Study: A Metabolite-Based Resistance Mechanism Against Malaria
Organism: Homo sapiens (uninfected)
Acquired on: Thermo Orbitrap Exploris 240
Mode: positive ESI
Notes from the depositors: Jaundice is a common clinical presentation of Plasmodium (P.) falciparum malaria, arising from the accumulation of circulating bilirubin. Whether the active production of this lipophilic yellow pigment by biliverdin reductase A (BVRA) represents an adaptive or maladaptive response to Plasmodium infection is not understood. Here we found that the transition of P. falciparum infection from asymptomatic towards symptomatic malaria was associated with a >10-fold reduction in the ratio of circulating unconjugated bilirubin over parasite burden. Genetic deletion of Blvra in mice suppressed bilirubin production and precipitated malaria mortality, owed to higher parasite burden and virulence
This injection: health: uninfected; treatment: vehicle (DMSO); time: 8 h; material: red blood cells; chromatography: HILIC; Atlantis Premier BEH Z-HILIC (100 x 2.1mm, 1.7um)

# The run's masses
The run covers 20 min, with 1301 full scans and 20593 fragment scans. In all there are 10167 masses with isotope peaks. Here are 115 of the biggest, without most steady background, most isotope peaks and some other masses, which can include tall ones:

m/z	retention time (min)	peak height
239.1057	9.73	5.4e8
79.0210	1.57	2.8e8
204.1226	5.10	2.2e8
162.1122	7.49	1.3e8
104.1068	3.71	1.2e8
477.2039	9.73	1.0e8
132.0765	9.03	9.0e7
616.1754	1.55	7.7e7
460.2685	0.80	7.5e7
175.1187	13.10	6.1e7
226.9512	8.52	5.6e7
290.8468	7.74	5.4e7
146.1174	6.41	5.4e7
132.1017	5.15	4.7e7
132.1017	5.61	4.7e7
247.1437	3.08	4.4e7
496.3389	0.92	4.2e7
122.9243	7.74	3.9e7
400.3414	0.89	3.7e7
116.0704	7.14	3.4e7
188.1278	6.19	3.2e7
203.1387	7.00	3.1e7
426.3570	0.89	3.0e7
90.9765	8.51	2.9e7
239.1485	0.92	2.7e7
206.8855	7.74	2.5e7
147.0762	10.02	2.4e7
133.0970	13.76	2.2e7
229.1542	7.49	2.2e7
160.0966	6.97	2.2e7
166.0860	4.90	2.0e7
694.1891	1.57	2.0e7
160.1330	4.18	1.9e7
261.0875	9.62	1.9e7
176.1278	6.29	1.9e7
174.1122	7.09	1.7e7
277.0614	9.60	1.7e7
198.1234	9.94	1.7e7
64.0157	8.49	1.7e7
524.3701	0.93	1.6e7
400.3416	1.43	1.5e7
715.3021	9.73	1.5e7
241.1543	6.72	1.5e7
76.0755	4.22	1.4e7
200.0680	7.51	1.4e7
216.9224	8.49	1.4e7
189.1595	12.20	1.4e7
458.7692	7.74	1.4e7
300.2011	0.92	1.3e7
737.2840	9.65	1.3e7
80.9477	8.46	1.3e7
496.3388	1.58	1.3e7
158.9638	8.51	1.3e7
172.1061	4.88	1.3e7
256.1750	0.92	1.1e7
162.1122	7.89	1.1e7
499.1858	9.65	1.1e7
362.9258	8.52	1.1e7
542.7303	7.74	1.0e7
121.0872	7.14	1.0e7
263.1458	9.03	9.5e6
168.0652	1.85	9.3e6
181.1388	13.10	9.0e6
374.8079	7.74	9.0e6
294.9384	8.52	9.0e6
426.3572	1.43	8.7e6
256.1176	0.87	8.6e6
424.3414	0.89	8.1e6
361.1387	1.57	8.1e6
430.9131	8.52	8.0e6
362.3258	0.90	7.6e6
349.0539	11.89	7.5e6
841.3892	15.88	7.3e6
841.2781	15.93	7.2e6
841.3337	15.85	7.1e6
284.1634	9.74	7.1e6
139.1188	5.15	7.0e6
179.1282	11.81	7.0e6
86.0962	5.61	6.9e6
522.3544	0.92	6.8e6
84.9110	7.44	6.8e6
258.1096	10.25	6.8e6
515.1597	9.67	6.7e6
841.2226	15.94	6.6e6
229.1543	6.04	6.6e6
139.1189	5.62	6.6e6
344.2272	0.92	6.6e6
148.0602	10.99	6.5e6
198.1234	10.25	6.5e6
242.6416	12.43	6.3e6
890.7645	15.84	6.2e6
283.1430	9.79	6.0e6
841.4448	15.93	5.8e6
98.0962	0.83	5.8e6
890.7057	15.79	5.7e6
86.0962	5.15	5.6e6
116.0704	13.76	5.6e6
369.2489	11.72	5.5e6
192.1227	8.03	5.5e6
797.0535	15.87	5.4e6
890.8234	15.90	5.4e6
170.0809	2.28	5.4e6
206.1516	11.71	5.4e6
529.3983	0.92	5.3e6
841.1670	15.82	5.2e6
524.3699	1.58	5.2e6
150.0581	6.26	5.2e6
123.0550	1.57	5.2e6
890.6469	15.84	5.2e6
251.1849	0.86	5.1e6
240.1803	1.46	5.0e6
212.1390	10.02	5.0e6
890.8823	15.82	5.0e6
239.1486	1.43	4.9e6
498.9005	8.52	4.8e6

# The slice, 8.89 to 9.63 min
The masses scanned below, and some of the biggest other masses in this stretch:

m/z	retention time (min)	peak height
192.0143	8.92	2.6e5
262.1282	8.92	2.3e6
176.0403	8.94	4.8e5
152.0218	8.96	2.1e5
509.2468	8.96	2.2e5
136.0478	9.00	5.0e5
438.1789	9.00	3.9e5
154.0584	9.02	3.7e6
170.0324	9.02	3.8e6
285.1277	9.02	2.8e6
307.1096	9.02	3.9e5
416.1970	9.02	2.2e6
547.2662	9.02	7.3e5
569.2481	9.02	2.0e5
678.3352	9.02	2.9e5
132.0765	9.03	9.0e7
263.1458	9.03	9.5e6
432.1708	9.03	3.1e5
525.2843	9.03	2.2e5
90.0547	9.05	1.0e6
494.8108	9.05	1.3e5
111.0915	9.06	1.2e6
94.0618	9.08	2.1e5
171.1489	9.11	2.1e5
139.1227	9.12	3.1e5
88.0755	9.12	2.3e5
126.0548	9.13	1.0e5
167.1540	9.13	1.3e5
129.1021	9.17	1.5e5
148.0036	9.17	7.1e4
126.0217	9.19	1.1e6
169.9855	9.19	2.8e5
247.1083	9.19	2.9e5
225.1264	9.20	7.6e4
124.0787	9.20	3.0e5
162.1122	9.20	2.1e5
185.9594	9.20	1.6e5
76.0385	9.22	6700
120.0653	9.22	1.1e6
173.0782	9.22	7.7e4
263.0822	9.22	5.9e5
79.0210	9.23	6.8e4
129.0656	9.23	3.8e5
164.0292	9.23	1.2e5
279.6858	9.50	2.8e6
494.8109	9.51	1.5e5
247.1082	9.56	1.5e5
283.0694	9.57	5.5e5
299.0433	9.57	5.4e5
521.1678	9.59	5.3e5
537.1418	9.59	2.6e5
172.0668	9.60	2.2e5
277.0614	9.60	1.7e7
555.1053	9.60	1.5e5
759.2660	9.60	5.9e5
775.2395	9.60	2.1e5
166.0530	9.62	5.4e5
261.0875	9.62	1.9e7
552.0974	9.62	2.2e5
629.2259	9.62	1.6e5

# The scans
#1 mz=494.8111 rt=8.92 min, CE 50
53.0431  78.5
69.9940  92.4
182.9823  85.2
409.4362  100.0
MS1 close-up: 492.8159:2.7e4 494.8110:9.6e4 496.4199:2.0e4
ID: Likely inorganic or metal-containing ion. This scan alone may not settle the call.

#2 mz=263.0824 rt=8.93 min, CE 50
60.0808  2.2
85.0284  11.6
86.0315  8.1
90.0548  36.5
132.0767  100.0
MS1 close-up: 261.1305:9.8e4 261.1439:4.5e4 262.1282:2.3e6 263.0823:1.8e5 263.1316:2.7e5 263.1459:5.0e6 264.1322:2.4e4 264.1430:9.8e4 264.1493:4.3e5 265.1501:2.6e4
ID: Ion formula C8H20KN2O3S+; adduct and structure open. This ion alone may not settle the call. The spectrum may be mixed.

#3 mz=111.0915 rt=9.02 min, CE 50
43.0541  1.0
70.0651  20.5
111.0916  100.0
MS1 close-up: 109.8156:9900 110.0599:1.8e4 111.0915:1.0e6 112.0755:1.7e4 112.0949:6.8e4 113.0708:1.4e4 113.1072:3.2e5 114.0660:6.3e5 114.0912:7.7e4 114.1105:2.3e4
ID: Ion formula C6H11N2+; adduct and structure open. This scan alone may not settle the call.

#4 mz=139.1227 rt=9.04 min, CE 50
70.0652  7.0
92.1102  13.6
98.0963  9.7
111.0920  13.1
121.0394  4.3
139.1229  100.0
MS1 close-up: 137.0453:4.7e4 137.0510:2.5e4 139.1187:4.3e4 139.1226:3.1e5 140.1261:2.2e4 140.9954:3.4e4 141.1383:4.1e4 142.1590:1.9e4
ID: Precursor loses C2H4 to 111.0920. Ion formula C8H15N2+; adduct and structure open.

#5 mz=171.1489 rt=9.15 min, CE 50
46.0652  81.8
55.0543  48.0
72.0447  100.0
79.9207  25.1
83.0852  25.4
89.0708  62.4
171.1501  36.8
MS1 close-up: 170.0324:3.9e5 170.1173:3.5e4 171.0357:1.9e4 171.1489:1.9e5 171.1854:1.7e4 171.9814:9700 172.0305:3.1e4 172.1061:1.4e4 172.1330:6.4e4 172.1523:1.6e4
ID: C9H18N2O, seen as [M+H]+; assigned to 3-Cyclohexyl-1,1-dimethylurea, CN(C)C(=O)NC1CCCCC1.
Candidates for C9H18N2O [M+H]+, with the chance of each:
3-Cyclohexyl-1,1-dimethylurea, CN(C)C(=O)NC1CCCCC1 92%
something else 8%

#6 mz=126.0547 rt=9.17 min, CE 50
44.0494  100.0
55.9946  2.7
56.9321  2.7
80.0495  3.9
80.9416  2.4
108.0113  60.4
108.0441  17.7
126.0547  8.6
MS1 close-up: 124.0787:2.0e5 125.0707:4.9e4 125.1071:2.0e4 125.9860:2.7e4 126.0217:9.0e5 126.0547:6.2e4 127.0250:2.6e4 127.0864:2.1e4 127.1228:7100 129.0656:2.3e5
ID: Ion formula C6H8NO2+; adduct and structure open.
Candidates for C6H7NO2 [M+H]+, with the chance of each:
4-Aminocatechol, Nc1ccc(O)c(O)c1 8%
3-Hydroxypyridine-2-methanol, OCc1ncccc1O 4%
something else 88%

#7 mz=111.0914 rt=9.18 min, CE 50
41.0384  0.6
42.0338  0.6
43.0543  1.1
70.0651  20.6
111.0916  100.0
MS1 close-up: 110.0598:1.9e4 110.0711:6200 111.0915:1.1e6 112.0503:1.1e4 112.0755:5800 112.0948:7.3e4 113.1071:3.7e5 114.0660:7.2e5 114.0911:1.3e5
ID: Ion formula C6H11N2+; adduct and structure open.

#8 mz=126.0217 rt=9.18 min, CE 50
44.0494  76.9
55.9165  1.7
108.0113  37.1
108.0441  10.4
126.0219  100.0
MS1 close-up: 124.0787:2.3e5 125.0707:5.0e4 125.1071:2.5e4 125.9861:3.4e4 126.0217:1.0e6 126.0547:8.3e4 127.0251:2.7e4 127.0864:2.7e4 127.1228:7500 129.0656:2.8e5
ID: C2H7NO3S, seen as [M+H]+; assigned to Taurine, NCCS(=O)(=O)O.
Candidates for C2H7NO3S [M+H]+, with the chance of each:
Taurine, NCCS(=O)(=O)O 96%
something else 4%

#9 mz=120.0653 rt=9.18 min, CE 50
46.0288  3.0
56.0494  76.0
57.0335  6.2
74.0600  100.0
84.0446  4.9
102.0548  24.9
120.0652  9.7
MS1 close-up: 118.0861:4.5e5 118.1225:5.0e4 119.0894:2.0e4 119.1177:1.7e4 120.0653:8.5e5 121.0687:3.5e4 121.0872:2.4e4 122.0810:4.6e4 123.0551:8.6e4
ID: Likely formula C4H9NO3 ([M+H]+, ion C4H10NO3+).
Candidates for C4H9NO3 [M+H]+, with the chance of each:
threonine, CC(O)C(N)C(=O)O 16%
something else 84%

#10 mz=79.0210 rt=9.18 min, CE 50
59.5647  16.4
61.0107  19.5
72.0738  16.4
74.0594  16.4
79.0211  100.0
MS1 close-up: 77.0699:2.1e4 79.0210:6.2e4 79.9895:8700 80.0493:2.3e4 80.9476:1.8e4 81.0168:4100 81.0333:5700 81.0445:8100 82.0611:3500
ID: Precursor loses H2O to 61.0107. Likely formula C2H6OS ([M+H]+, ion C2H7OS+).

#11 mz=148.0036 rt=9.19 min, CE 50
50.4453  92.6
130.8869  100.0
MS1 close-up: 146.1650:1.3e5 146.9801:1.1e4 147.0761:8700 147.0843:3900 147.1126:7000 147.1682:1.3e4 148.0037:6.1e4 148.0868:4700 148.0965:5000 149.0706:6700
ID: Elutes with scan 8, and together they fit one molecule, C2H7NO3S, as [M+H]+ there and [M+Na]+ here. So this ion is probably C2H7NNaO3S+.

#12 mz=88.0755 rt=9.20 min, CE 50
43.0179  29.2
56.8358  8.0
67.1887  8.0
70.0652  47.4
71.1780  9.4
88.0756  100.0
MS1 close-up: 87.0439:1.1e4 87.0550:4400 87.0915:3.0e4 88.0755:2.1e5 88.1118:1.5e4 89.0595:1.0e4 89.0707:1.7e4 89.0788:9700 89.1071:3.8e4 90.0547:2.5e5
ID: Precursor loses H2O to 70.0652, C2H7N to 43.0179. Likely formula C4H9NO ([M+H]+, ion C4H10NO+).
Candidates for C4H9NO [M+H]+, with the chance of each:
Dimethylacetamide, CC(=O)N(C)C 12%
3-aminobutan-2-one, CC(=O)C(C)N 7%
pyrrolidin-3-ol, OC1CCNC1 4%
2-(1-Aziridinyl)ethanol, OCCN1CC1 3%
something else 74%

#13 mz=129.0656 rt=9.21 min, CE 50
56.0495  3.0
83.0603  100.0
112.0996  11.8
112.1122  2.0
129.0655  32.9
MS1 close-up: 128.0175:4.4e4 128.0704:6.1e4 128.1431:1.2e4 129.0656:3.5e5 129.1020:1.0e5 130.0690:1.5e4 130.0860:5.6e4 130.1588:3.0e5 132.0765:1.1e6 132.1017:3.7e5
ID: Likely formula C5H8N2O2 ([M+H]+, ion C5H9N2O2+). Class: Carboxylic acids and derivatives.
Candidates for C5H8N2O2 [M+H]+, with the chance of each:
3-methyl-4,5-dihydro-1H-pyrazole-5-carboxylic acid, CC1=NNC(C(=O)O)C1 10%
2-Amino-4-cyanobutanoic acid, N#CCCC(N)C(=O)O 6%
2-methyl-4,5-dihydro-1H-imidazole-5-carboxylic acid, CC1=NCC(C(=O)O)N1 5%
1,4,5,6-tetrahydropyridazine-6-carboxylic acid, O=C(O)C1CCC=NN1 4%
something else 75%

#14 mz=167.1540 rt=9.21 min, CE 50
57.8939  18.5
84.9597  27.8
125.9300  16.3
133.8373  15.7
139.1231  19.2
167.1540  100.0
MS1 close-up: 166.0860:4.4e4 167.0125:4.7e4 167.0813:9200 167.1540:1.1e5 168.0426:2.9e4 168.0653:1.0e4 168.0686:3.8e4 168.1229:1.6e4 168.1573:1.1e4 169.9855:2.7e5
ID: Precursor loses C2H4 to 139.1231. Tentative composition C10H19N2+. This scan alone may not settle the call.

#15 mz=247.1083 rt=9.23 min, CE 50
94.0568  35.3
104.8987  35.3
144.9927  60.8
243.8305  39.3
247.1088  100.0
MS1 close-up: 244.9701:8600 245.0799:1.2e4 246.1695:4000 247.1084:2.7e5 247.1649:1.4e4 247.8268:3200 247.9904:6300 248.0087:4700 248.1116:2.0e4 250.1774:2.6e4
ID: Ion formula C8H20N2NaO3S+; adduct and structure open. This ion alone may not settle the call.

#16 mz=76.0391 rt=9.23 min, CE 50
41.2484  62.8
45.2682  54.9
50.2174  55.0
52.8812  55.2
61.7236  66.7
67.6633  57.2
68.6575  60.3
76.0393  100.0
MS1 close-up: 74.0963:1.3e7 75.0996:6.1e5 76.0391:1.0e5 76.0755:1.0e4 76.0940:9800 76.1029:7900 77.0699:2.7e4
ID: Tentative composition C2H6NO2+. This scan alone may not settle the call. Much of the strong signal is not assigned to this ion.

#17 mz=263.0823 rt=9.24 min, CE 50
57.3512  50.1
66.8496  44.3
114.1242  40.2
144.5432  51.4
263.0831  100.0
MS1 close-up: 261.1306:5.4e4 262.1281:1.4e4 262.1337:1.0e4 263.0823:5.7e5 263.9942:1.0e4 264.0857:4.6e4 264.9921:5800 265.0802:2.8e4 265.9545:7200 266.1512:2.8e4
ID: Ion formula C8H20KN2O3S+; adduct and structure open. This ion alone may not settle the call. Much of the strong signal is not assigned to this ion.

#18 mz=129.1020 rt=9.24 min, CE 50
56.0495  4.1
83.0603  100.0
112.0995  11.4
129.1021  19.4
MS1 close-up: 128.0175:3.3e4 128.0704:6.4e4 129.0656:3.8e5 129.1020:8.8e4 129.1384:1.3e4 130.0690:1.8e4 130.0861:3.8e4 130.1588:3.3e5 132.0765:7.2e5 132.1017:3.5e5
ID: Precursor loses C2H6O to 83.0603. Likely formula C6H12N2O ([M+H]+, ion C6H13N2O+). The spectrum may be mixed.

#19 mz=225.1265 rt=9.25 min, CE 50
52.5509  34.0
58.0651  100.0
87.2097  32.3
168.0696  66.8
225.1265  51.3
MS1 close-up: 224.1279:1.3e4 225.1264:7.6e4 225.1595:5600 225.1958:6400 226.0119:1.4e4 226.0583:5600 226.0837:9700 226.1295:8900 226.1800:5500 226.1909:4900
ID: Ion formula C8H21N2O3S+; adduct and structure open. Class: Organic sulfonic acids and derivatives.

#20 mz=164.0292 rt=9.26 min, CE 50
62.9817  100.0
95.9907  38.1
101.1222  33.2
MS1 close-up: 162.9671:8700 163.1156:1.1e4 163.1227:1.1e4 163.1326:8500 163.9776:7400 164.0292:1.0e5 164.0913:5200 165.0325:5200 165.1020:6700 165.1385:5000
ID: Appears at about the same time as scan 9, and together they fit one molecule, C4H9NO3, as [M+H]+ there and [M+2Na-H]+ here. From this scan alone: Likely inorganic or metal-containing ion. This scan alone may not settle the call.

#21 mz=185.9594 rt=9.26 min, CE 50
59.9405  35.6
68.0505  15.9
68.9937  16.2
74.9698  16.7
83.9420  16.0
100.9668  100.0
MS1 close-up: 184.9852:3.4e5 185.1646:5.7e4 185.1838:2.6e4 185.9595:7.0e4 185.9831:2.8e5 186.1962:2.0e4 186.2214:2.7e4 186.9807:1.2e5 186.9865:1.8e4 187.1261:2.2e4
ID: Likely inorganic or metal-containing ion. The spectrum may be mixed.

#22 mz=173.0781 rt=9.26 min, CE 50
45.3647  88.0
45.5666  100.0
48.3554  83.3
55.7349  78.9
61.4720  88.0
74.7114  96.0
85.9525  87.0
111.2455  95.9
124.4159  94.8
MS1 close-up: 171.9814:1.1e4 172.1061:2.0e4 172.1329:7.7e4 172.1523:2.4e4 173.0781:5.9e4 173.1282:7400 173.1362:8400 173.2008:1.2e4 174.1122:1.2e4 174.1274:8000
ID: Ion formula C6H14NaO4+; adduct and structure open. This ion alone may not settle the call. Much of the strong signal is not assigned to this ion.

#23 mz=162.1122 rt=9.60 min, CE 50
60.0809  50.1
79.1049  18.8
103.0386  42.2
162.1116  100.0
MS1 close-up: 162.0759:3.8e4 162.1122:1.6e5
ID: Ion formula C7H16NO3+; adduct and structure open.

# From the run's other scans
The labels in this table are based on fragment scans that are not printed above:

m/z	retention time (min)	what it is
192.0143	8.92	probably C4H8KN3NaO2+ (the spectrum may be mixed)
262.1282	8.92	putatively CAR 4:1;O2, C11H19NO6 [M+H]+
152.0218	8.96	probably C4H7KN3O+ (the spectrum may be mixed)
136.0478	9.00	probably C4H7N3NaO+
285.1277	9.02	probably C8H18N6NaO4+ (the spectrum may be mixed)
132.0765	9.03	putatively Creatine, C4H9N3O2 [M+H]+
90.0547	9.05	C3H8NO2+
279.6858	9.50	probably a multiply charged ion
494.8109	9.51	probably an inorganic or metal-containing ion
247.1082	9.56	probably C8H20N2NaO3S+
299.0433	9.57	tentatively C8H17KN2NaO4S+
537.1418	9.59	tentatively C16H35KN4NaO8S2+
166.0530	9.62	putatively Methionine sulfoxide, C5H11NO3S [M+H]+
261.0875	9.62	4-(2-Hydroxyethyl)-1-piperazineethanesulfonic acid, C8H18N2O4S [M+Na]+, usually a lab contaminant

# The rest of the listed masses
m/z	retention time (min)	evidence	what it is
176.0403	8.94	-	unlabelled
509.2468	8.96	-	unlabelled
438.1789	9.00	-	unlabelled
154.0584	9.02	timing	probably [M+Na]+ of the molecule that gives 132.0765 (putatively Creatine)
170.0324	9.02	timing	probably [M+K]+ of the molecule that gives 132.0765 (putatively Creatine)
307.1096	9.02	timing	probably [M+2Na-H]+ of the molecule that gives 285.1277 (C8H18N6O4)
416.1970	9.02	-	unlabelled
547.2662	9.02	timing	probably [2M+Na]+ of the molecule that gives 285.1277 (C8H18N6O4)
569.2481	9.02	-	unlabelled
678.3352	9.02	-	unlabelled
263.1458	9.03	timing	probably [2M+H]+ of the molecule that gives 132.0765 (putatively Creatine)
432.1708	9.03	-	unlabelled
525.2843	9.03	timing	probably [2M+H]+ of the molecule that gives 285.1277 (C8H18N6O4)
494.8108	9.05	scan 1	probably an inorganic or metal-containing ion
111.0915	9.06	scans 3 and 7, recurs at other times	probably C6H11N2+ (perhaps background, or a peak's tail)
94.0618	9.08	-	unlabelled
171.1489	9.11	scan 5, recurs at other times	3-Cyclohexyl-1,1-dimethylurea, C9H18N2O [M+H]+ (perhaps background, or a peak's tail)
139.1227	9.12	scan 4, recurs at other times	C8H15N2+ (perhaps background, or a peak's tail)
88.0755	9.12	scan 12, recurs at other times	probably C4H9NO [M+H]+ (perhaps background, or a peak's tail)
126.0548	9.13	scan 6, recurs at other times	C6H8NO2+ (perhaps background, or a peak's tail)
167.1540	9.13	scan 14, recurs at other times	tentatively C10H19N2+ (perhaps background, or a peak's tail)
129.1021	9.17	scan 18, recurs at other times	probably C6H12N2O [M+H]+ (the spectrum may be mixed) (perhaps background, or a peak's tail)
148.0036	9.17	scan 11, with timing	probably [M+Na]+ of the molecule that gives 126.0217 (Taurine)
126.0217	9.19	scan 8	Taurine, C2H7NO3S [M+H]+
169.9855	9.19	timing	probably [M+2Na-H]+ of the molecule that gives 126.0217 (Taurine)
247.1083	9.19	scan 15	probably C8H20N2NaO3S+
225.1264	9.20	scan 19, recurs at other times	C8H21N2O3S+ (perhaps background, or a peak's tail)
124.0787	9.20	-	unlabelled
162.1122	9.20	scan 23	C7H16NO3+
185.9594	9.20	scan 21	probably an inorganic or metal-containing ion
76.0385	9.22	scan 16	tentatively C2H6NO2+ (the spectrum may be mixed)
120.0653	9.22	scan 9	probably C4H9NO3 [M+H]+
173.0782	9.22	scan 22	probably C6H14NaO4+ (the spectrum may be mixed)
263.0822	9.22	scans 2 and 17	probably C8H20KN2O3S+ (the spectrum may be mixed)
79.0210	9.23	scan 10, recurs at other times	probably C2H6OS [M+H]+ (perhaps background, or a peak's tail)
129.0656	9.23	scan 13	probably C5H8N2O2 [M+H]+
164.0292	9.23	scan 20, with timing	probably [M+2Na-H]+ of the molecule that gives 120.0653 (C4H9NO3)
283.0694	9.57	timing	probably [M+2Na-H]+ of the molecule that gives 261.0875 (C8H18N2O4S), usually a lab contaminant
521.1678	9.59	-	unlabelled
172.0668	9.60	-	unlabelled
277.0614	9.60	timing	probably [M+K]+ of the molecule that gives 261.0875 (C8H18N2O4S), usually a lab contaminant
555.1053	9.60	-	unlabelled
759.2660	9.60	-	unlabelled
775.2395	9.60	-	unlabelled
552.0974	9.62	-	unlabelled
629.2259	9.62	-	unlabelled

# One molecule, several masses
- At 9.02 min, 4 masses probably come from one molecule, C8H18N6O4: 285.1277 [M+Na]+, 307.1096 [M+2Na-H]+, 525.2843 [2M+H]+ and 547.2662 [2M+Na]+.
- At 9.03 min, 4 masses probably come from one molecule, putatively Creatine (C4H9N3O2): 132.0765 [M+H]+, 154.0584 [M+Na]+, 170.0324 [M+K]+ and 263.1458 [2M+H]+.
- At 9.19 min, 3 masses probably come from one molecule, Taurine (C2H7NO3S): 126.0217 [M+H]+, 148.0036 [M+Na]+ and 169.9855 [M+2Na-H]+.
- At 9.22 min, 2 masses probably come from one molecule, C4H9NO3: 120.0653 [M+H]+ and 164.0292 [M+2Na-H]+.
- At 9.62 min, 3 masses probably come from one molecule, 4-(2-Hydroxyethyl)-1-piperazineethanesulfonic acid (C8H18N2O4S), usually a lab contaminant: 261.0875 [M+Na]+, 277.0614 [M+K]+ and 283.0694 [M+2Na-H]+.